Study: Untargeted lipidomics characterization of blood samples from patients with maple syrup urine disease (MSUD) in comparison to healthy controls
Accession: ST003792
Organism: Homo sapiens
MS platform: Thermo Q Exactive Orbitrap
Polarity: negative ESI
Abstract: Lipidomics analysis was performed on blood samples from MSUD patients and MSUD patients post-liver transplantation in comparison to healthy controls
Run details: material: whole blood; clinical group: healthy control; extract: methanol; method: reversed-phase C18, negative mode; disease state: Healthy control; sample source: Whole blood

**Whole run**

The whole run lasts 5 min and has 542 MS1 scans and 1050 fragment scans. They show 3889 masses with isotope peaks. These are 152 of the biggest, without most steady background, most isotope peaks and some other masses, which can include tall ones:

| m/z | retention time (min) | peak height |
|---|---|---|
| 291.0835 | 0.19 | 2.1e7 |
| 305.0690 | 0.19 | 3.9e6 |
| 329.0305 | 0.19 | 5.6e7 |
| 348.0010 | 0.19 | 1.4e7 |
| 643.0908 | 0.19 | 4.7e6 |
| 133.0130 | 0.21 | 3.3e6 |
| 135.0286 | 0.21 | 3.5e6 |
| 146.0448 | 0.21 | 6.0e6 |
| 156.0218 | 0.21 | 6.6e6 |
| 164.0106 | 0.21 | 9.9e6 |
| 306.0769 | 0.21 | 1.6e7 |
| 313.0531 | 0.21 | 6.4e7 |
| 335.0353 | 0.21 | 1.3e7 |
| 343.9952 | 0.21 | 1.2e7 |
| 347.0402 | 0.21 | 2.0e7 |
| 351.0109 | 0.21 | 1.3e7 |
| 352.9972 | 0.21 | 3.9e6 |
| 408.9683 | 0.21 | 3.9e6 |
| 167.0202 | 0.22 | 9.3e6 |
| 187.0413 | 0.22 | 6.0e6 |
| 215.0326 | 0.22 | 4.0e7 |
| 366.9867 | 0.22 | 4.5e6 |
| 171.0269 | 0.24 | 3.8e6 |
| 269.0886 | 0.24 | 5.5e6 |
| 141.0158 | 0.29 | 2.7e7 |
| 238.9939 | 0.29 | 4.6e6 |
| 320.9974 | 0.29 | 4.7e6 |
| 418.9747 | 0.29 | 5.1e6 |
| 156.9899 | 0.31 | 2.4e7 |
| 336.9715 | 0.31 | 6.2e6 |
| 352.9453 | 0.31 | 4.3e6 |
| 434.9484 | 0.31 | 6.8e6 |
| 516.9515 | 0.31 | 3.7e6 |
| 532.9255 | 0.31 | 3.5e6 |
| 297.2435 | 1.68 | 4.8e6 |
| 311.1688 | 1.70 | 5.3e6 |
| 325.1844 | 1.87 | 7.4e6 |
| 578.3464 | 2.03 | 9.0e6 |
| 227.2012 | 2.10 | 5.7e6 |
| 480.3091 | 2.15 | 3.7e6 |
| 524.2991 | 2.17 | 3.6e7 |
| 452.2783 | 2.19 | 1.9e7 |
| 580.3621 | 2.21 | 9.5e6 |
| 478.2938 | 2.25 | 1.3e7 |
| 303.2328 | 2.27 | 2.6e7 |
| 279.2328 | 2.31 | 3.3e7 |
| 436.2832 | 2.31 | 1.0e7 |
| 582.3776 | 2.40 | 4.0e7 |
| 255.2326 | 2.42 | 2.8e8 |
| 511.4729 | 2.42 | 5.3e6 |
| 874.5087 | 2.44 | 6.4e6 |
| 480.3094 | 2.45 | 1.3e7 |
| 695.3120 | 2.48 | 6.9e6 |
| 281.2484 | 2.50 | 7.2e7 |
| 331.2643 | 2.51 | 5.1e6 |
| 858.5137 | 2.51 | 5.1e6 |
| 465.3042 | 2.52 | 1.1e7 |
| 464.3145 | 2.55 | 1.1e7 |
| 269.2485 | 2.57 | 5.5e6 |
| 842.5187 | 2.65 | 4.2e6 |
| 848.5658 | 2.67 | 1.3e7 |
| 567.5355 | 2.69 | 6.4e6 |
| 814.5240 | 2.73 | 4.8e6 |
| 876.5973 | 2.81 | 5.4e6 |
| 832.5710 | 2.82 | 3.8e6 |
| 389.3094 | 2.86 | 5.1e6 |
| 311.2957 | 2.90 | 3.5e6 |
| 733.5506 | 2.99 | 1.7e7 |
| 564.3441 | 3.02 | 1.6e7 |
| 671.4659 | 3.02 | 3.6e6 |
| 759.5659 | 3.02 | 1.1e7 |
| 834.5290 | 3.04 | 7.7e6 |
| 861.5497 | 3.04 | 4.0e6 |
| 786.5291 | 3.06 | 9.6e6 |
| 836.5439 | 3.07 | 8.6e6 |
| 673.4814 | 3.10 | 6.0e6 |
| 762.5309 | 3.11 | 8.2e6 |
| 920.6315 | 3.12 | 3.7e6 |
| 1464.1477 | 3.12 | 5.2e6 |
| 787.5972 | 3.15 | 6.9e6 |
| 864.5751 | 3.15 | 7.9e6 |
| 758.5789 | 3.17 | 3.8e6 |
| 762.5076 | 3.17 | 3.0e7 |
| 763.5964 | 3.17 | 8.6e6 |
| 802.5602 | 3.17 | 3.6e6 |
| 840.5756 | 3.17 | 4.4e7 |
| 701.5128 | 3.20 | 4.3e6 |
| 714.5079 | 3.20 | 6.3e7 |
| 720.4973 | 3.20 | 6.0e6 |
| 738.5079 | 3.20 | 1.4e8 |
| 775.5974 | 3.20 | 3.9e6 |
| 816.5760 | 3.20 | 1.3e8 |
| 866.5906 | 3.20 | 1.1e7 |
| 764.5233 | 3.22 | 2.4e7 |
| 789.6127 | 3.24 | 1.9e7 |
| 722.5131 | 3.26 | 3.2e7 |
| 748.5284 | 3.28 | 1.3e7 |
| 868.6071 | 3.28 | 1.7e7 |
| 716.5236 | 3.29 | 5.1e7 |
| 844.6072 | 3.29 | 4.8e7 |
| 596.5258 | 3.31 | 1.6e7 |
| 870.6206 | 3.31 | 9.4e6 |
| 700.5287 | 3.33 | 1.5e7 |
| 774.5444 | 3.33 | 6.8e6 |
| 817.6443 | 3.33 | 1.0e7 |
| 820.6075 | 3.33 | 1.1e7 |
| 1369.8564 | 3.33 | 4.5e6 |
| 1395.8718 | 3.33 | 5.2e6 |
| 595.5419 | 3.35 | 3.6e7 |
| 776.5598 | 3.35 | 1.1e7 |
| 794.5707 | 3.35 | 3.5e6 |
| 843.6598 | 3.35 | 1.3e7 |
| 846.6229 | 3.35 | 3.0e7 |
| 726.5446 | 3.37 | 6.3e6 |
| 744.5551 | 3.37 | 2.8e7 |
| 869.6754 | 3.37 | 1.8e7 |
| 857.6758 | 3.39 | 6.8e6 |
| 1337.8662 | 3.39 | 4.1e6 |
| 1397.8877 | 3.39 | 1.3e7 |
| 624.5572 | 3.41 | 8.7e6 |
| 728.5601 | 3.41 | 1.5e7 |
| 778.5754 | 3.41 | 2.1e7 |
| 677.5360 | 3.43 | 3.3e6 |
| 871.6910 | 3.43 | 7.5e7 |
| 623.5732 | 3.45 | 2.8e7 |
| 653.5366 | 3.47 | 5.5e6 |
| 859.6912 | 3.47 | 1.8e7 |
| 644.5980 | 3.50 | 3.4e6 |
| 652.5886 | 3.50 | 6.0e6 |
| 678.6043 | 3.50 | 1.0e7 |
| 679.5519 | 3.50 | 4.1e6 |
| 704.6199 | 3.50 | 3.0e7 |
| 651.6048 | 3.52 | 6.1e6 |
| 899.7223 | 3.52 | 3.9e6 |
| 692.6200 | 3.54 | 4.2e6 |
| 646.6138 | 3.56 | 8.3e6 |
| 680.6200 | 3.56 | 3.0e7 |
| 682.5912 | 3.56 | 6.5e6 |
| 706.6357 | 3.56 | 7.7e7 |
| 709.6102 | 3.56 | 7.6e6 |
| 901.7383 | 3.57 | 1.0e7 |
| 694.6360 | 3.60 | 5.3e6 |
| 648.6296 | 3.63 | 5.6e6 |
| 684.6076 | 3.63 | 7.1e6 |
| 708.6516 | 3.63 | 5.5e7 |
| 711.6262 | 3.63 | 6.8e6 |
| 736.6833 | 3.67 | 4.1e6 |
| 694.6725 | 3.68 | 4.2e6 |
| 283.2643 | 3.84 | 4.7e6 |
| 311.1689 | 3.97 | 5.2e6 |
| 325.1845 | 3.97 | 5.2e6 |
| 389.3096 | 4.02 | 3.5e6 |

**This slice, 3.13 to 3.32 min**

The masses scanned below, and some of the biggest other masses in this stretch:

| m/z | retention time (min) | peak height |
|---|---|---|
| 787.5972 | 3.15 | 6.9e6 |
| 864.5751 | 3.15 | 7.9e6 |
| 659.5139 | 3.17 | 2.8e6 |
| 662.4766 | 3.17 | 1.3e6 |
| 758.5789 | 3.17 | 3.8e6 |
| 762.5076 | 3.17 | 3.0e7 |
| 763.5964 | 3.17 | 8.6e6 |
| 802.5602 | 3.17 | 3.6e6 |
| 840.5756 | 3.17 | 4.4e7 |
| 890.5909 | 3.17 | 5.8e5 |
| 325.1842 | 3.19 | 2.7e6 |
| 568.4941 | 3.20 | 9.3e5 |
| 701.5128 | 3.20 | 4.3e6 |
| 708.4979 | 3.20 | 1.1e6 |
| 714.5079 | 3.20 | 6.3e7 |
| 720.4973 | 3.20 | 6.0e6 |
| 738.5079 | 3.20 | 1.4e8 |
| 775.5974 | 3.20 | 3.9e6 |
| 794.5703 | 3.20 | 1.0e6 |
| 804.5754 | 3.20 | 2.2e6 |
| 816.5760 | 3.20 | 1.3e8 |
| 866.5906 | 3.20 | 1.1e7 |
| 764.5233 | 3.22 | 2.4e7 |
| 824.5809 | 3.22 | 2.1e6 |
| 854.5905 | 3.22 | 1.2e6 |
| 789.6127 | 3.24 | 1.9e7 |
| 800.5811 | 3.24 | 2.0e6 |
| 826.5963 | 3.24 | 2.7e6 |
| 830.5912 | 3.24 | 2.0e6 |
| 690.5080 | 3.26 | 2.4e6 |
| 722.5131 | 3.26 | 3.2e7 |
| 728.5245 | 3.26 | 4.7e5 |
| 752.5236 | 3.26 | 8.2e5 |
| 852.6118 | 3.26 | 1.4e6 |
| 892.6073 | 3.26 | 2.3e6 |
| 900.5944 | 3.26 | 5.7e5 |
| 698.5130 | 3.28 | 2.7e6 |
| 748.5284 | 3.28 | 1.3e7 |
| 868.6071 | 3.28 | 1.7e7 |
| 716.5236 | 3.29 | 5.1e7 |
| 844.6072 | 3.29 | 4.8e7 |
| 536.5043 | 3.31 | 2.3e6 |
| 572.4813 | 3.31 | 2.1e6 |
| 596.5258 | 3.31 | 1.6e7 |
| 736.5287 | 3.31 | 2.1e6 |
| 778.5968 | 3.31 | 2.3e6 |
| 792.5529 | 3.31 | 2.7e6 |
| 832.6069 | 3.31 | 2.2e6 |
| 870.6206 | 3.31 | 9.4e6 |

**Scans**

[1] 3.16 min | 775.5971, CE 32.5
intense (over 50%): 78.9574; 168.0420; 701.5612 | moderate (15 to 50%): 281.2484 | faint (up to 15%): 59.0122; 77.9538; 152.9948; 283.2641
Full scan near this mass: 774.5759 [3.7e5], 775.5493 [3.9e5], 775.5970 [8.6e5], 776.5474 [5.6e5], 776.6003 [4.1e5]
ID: The ion is C42H84N2O8P-.
Peak assignments:
- m/z 701.5612 C39H78N2O6P-
- m/z 283.2641 C18H35O2-
- m/z 281.2484 C18H33O2-
- m/z 168.0420 C4H11NO4P-

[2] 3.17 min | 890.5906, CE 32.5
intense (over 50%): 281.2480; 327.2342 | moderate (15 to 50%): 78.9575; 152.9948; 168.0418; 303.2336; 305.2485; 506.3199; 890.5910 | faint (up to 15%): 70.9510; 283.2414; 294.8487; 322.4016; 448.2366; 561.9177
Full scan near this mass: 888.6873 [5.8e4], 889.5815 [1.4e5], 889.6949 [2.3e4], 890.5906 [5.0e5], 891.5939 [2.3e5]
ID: Ion formula probably C48H86NNaO10P-. This ion alone may not settle the call.
Peak assignments:
- m/z 890.5910 precursor
- m/z 305.2485 C20H33O2-
- m/z 281.2480 C18H33O2-
- m/z 168.0418 C8H8O4-•

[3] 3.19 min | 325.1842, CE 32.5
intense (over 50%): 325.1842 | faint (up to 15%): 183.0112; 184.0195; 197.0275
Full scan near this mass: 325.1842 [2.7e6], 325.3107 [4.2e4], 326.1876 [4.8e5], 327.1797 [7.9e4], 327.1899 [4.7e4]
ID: C18H29O3S-; most likely C18H30O3S as [M-H]-. No structure assigned. Class: Benzene and substituted derivatives.
Candidates for C18H30O3S [M-H]-, with the chance of each:
- 4-dodecan-3-ylbenzenesulfonic acid, CCCCCCCCCC(CC)c1ccc(S(=O)(=O)O)cc1: 0.15
- 4-dodecan-6-ylbenzenesulfonic acid, CCCCCCC(CCCCC)c1ccc(S(=O)(=O)O)cc1: 0.12
- 4-dodecan-2-ylbenzenesulfonic acid, CCCCCCCCCCC(C)c1ccc(S(=O)(=O)O)cc1: 0.06
- Dodecylbenzenesulfonic acid, CCCCCCCCCCCCc1ccc(S(=O)(=O)O)cc1: 0.05
- none of these: 0.62
Peak assignments:
- m/z 325.1842 precursor
- m/z 197.0275 C9H9O3S-
- m/z 183.0112 C8H7O3S-

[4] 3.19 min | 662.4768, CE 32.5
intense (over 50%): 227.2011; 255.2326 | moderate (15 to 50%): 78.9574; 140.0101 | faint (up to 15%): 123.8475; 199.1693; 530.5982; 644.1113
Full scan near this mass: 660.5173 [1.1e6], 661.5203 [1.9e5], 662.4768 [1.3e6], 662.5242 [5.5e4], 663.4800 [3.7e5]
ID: [M-H]- of PE 14:0_16:0, C35H70NO8P (rule-based lipid annotation). Branching and the place of the chain on the backbone are not determined.
Peak assignments:
- m/z 255.2326 C16H31O2-
- m/z 227.2011 C14H27O2-
- m/z 199.1693 C12H23O2-

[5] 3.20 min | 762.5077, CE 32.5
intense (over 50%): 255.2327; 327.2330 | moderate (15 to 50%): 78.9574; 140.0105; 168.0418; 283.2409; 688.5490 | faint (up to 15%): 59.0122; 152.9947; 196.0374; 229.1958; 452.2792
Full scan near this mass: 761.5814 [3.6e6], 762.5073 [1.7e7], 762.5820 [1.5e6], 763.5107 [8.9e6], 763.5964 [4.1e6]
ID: Fragments are those of a phosphatidylethanolamine. Mass fits PE 16:0_22:6, C43H74NO8P, as [M-H]-. Chain lengths come from the fragments; sn-positions and double-bond positions are open.
Peak assignments:
- m/z 452.2792 C28H38NO4-
- m/z 327.2330 C22H31O2-
- m/z 255.2327 C16H31O2-
- m/z 229.1958 C17H25-
- m/z 196.0374 C5H11NO5P-
- m/z 168.0418 C8H8O4-•
- m/z 152.9947 C3H6O5P-
- m/z 140.0105 C6H4O4-•

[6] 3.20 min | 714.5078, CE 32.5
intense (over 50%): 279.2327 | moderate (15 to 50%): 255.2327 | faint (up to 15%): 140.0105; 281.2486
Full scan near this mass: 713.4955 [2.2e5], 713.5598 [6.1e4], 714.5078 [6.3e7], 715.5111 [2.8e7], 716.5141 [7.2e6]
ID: Lipid: PE 16:0_18:2 (C39H74NO8P, [M-H]-).
Peak assignments:
- m/z 281.2486 C18H33O2-
- m/z 279.2327 C18H31O2-
- m/z 255.2327 C16H31O2-

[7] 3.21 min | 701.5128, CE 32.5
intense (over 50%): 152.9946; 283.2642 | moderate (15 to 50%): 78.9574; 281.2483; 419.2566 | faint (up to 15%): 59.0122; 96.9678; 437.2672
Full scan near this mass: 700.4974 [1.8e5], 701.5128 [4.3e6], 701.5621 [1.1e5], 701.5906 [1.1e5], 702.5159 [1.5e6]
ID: PA 18:0_18:1, C39H75O8P, [M-H]-; phosphatidic acid by its class-specific fragments.
Peak assignments:
- m/z 437.2672 C21H42O7P-
- m/z 419.2566 C21H40O6P-
- m/z 283.2642 C18H35O2-
- m/z 281.2483 C18H33O2-
- m/z 152.9946 C3H6O5P-

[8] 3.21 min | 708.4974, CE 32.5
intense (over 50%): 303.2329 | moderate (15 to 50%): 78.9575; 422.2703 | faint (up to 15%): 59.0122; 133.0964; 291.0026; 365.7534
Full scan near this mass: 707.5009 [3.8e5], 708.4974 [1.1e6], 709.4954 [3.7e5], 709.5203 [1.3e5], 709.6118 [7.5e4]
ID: Ion formula probably C40H71NO7P-.
Peak assignments:
- m/z 303.2329 C20H31O2-

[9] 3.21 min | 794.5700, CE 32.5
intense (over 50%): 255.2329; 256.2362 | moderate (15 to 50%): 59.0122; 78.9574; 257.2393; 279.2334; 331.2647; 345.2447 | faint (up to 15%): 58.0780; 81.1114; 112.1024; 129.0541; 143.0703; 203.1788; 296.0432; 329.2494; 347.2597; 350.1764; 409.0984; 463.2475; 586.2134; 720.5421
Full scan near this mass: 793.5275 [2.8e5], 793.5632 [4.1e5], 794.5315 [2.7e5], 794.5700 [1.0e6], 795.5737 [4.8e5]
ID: C45H81NO8P-; most likely C45H82NO8P as [M-H]-. No structure assigned. This scan alone may not settle the call.
Peak assignments:
- m/z 350.1764 C22H24NO3-
- m/z 345.2447 C25H31N-•
- m/z 279.2334 C18H31O2-
- m/z 255.2329 C16H31O2-
- m/z 143.0703 C7H11O3-

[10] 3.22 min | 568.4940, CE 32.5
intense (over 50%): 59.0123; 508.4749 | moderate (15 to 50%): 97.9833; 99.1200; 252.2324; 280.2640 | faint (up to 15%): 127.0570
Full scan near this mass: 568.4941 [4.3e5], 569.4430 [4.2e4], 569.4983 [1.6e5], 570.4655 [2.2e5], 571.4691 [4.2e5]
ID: Ion formula probably C34H66NO5-. Some main peaks are unassigned, so the spectrum may be mixed.

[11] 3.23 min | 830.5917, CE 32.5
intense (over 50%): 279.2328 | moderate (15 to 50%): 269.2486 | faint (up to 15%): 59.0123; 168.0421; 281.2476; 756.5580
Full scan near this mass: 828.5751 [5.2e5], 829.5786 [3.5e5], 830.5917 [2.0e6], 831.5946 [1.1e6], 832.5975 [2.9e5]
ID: [M+CH3COO]- of PC 17:0_18:2, C43H82NO8P (rule-based lipid annotation). Double-bond positions are not determined.
Peak assignments:
- m/z 281.2476 C18H33O2-
- m/z 279.2328 C18H31O2-
- m/z 269.2486 C17H33O2-
- m/z 168.0421 C4H11NO4P-

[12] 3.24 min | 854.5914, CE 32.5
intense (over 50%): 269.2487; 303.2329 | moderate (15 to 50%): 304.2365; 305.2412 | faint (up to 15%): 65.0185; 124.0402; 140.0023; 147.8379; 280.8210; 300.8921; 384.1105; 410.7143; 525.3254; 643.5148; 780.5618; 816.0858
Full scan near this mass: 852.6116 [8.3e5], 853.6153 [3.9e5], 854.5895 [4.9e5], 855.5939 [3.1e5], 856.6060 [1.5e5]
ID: Appears at about the same time as scan 9, and the two masses fit one molecule, C45H82NO8P, as [M-H]- there and [M+CH3COO]- here. So this ion is probably C47H85NO10P-.
Peak assignments:
- m/z 303.2329 C20H31O2-
- m/z 269.2487 C17H33O2-
- m/z 124.0402 C6H6NO2-

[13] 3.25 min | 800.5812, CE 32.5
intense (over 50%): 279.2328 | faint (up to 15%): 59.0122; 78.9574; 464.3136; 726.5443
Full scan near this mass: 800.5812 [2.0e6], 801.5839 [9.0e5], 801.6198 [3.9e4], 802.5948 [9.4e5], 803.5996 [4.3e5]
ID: C44H83NO9P-; most likely C42H80NO7P as [M+CH3COO]-. No structure assigned.
Peak assignments:
- m/z 726.5443 C41H77NO7P-
- m/z 464.3136 C23H47NO6P-
- m/z 279.2328 C18H31O2-

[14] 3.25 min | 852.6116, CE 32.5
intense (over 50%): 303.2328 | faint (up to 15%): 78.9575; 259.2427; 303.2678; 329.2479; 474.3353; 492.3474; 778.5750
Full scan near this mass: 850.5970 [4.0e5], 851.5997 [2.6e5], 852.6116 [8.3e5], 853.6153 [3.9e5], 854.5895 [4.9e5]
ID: Tentatively the lipid PC O-38:5 (C46H84NO7P, [M+CH3COO]-).
Peak assignments:
- m/z 778.5750 C45H81NO7P-
- m/z 474.3353 C25H49NO5P-
- m/z 329.2479 C22H33O2-
- m/z 303.2328 C20H31O2-
- m/z 259.2427 C19H31-

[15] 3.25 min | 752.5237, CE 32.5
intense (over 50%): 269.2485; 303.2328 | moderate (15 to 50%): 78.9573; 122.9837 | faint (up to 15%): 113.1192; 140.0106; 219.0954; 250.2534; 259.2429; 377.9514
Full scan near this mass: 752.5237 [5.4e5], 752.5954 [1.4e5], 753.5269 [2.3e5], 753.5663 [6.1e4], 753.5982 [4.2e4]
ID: [M-H]- of PE 17:0_20:4, C42H76NO8P (rule-based lipid annotation). Double-bond positions are not determined.
Peak assignments:
- m/z 303.2328 C20H31O2-
- m/z 269.2485 C17H33O2-
- m/z 259.2429 C19H31-
- m/z 250.2534 C17H32N-
- m/z 140.0106 C6H4O4-•

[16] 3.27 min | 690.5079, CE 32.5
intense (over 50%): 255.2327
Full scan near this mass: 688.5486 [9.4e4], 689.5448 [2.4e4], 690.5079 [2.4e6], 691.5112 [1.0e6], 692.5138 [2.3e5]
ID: Lipid: PE 16:0_16:0 (C37H74NO8P, [M-H]-).
Peak assignments:
- m/z 255.2327 C16H31O2-

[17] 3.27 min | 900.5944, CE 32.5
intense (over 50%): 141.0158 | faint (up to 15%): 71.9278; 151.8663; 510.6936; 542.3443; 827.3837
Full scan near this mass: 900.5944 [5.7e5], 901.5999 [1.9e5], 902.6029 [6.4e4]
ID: Ion formula probably C48H87NO12P-. This ion alone may not settle the call. Some main peaks are unassigned, so the spectrum may be mixed.

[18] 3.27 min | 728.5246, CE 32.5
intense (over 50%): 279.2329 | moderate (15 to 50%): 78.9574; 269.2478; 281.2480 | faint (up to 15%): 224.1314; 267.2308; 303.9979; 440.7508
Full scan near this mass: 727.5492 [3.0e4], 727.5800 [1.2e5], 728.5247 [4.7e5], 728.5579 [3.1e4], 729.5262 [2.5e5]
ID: C40H75NO8P-; most likely C40H76NO8P as [M-H]-. No structure assigned.
Peak assignments:
- m/z 281.2480 C18H33O2-
- m/z 279.2329 C18H31O2-
- m/z 269.2478 C17H33O2-

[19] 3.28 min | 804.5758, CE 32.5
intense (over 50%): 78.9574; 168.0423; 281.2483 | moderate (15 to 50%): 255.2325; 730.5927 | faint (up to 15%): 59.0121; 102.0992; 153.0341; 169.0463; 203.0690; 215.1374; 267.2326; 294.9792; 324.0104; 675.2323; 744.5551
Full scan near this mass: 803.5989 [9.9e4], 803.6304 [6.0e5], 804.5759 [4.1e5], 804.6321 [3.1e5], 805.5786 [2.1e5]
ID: [M+HCOO]- of PC 16:0_18:1, C42H82NO8P (rule-based lipid annotation).
Peak assignments:
- m/z 744.5551 C41H79NO8P-
- m/z 281.2483 C18H33O2-
- m/z 267.2326 C17H31O2-
- m/z 255.2325 C16H31O2-
- m/z 203.0690 C5H16O6P-
- m/z 168.0423 C4H11NO4P-

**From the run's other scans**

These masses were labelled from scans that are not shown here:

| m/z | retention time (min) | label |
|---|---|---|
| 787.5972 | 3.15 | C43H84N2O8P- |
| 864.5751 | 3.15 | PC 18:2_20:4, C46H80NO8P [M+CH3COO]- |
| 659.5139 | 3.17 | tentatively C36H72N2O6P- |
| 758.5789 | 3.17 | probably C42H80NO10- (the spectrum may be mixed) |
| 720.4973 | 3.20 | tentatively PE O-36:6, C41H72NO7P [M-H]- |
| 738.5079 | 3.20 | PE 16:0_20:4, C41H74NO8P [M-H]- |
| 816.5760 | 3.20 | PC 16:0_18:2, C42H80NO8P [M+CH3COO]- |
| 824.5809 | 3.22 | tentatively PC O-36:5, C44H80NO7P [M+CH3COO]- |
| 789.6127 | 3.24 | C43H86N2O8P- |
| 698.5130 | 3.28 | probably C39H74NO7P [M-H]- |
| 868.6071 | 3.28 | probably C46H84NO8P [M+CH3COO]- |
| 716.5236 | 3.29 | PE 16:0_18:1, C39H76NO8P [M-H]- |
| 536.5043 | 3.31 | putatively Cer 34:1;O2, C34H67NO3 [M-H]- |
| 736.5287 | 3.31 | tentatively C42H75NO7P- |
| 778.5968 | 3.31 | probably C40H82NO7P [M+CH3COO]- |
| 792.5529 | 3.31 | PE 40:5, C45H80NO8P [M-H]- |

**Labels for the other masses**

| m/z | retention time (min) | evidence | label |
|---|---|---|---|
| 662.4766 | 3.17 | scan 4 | PE 14:0_16:0, C35H70NO8P [M-H]- |
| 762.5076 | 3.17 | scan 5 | PE 16:0_22:6, C43H74NO8P [M-H]- |
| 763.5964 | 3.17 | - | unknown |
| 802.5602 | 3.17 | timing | probably [M+HCOO]- of the molecule that gives 816.5760 (PC 16:0_18:2) |
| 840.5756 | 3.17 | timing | probably [M-H+CH3COONa]- of the molecule that gives 804.5754 (PC 16:0_18:1) |
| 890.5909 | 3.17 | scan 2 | tentatively C48H86NNaO10P- |
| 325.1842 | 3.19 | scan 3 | probably C18H30O3S [M-H]- |
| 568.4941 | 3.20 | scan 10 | tentatively C34H66NO5- (the spectrum may be mixed) |
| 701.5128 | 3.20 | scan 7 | PA 18:0_18:1, C39H75O8P [M-H]- |
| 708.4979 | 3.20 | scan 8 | tentatively C40H71NO7P- |
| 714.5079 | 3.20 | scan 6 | PE 16:0_18:2, C39H74NO8P [M-H]- |
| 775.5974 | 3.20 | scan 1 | C42H84N2O8P- |
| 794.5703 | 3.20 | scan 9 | probably C45H82NO8P [M-H]- |
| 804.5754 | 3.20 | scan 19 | PC 16:0_18:1, C42H82NO8P [M+HCOO]- |
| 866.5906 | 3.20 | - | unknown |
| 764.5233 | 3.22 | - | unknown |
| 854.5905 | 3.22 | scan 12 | tentatively C47H85NO10P- |
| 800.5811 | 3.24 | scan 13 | probably C42H80NO7P [M+CH3COO]- |
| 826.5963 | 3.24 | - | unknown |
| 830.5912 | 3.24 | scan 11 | PC 17:0_18:2, C43H82NO8P [M+CH3COO]- |
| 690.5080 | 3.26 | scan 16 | PE 16:0_16:0, C37H74NO8P [M-H]- |
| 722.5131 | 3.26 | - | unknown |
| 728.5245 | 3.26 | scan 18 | probably C40H76NO8P [M-H]- |
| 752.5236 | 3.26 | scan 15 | PE 17:0_20:4, C42H76NO8P [M-H]- |
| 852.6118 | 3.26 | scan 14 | tentatively PC O-38:5, C46H84NO7P [M+CH3COO]- |
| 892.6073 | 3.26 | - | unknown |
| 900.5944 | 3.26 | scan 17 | tentatively C48H87NO12P- (the spectrum may be mixed) |
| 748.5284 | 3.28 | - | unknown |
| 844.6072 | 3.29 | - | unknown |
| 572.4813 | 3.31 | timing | probably [M+Cl]- of the molecule that gives 536.5043 (putatively Cer 34:1;O2) |
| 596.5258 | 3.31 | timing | probably [M+CH3COO]- of the molecule that gives 536.5043 (putatively Cer 34:1;O2) |
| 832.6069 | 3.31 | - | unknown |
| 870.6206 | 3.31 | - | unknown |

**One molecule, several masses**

- At 3.20 min, 2 masses probably come from one molecule, PC 16:0_18:1 (C42H82NO8P): 804.5754 [M+HCOO]- and 840.5756 [M-H+CH3COONa]-.
- At 3.20 min, 2 masses probably come from one molecule, PC 16:0_18:2 (C42H80NO8P): 816.5760 [M+CH3COO]- and 802.5602 [M+HCOO]-.
- At 3.31 min, 3 masses probably come from one molecule, putatively Cer 34:1;O2 (C34H67NO3): 536.5043 [M-H]-, 596.5258 [M+CH3COO]- and 572.4813 [M+Cl]-.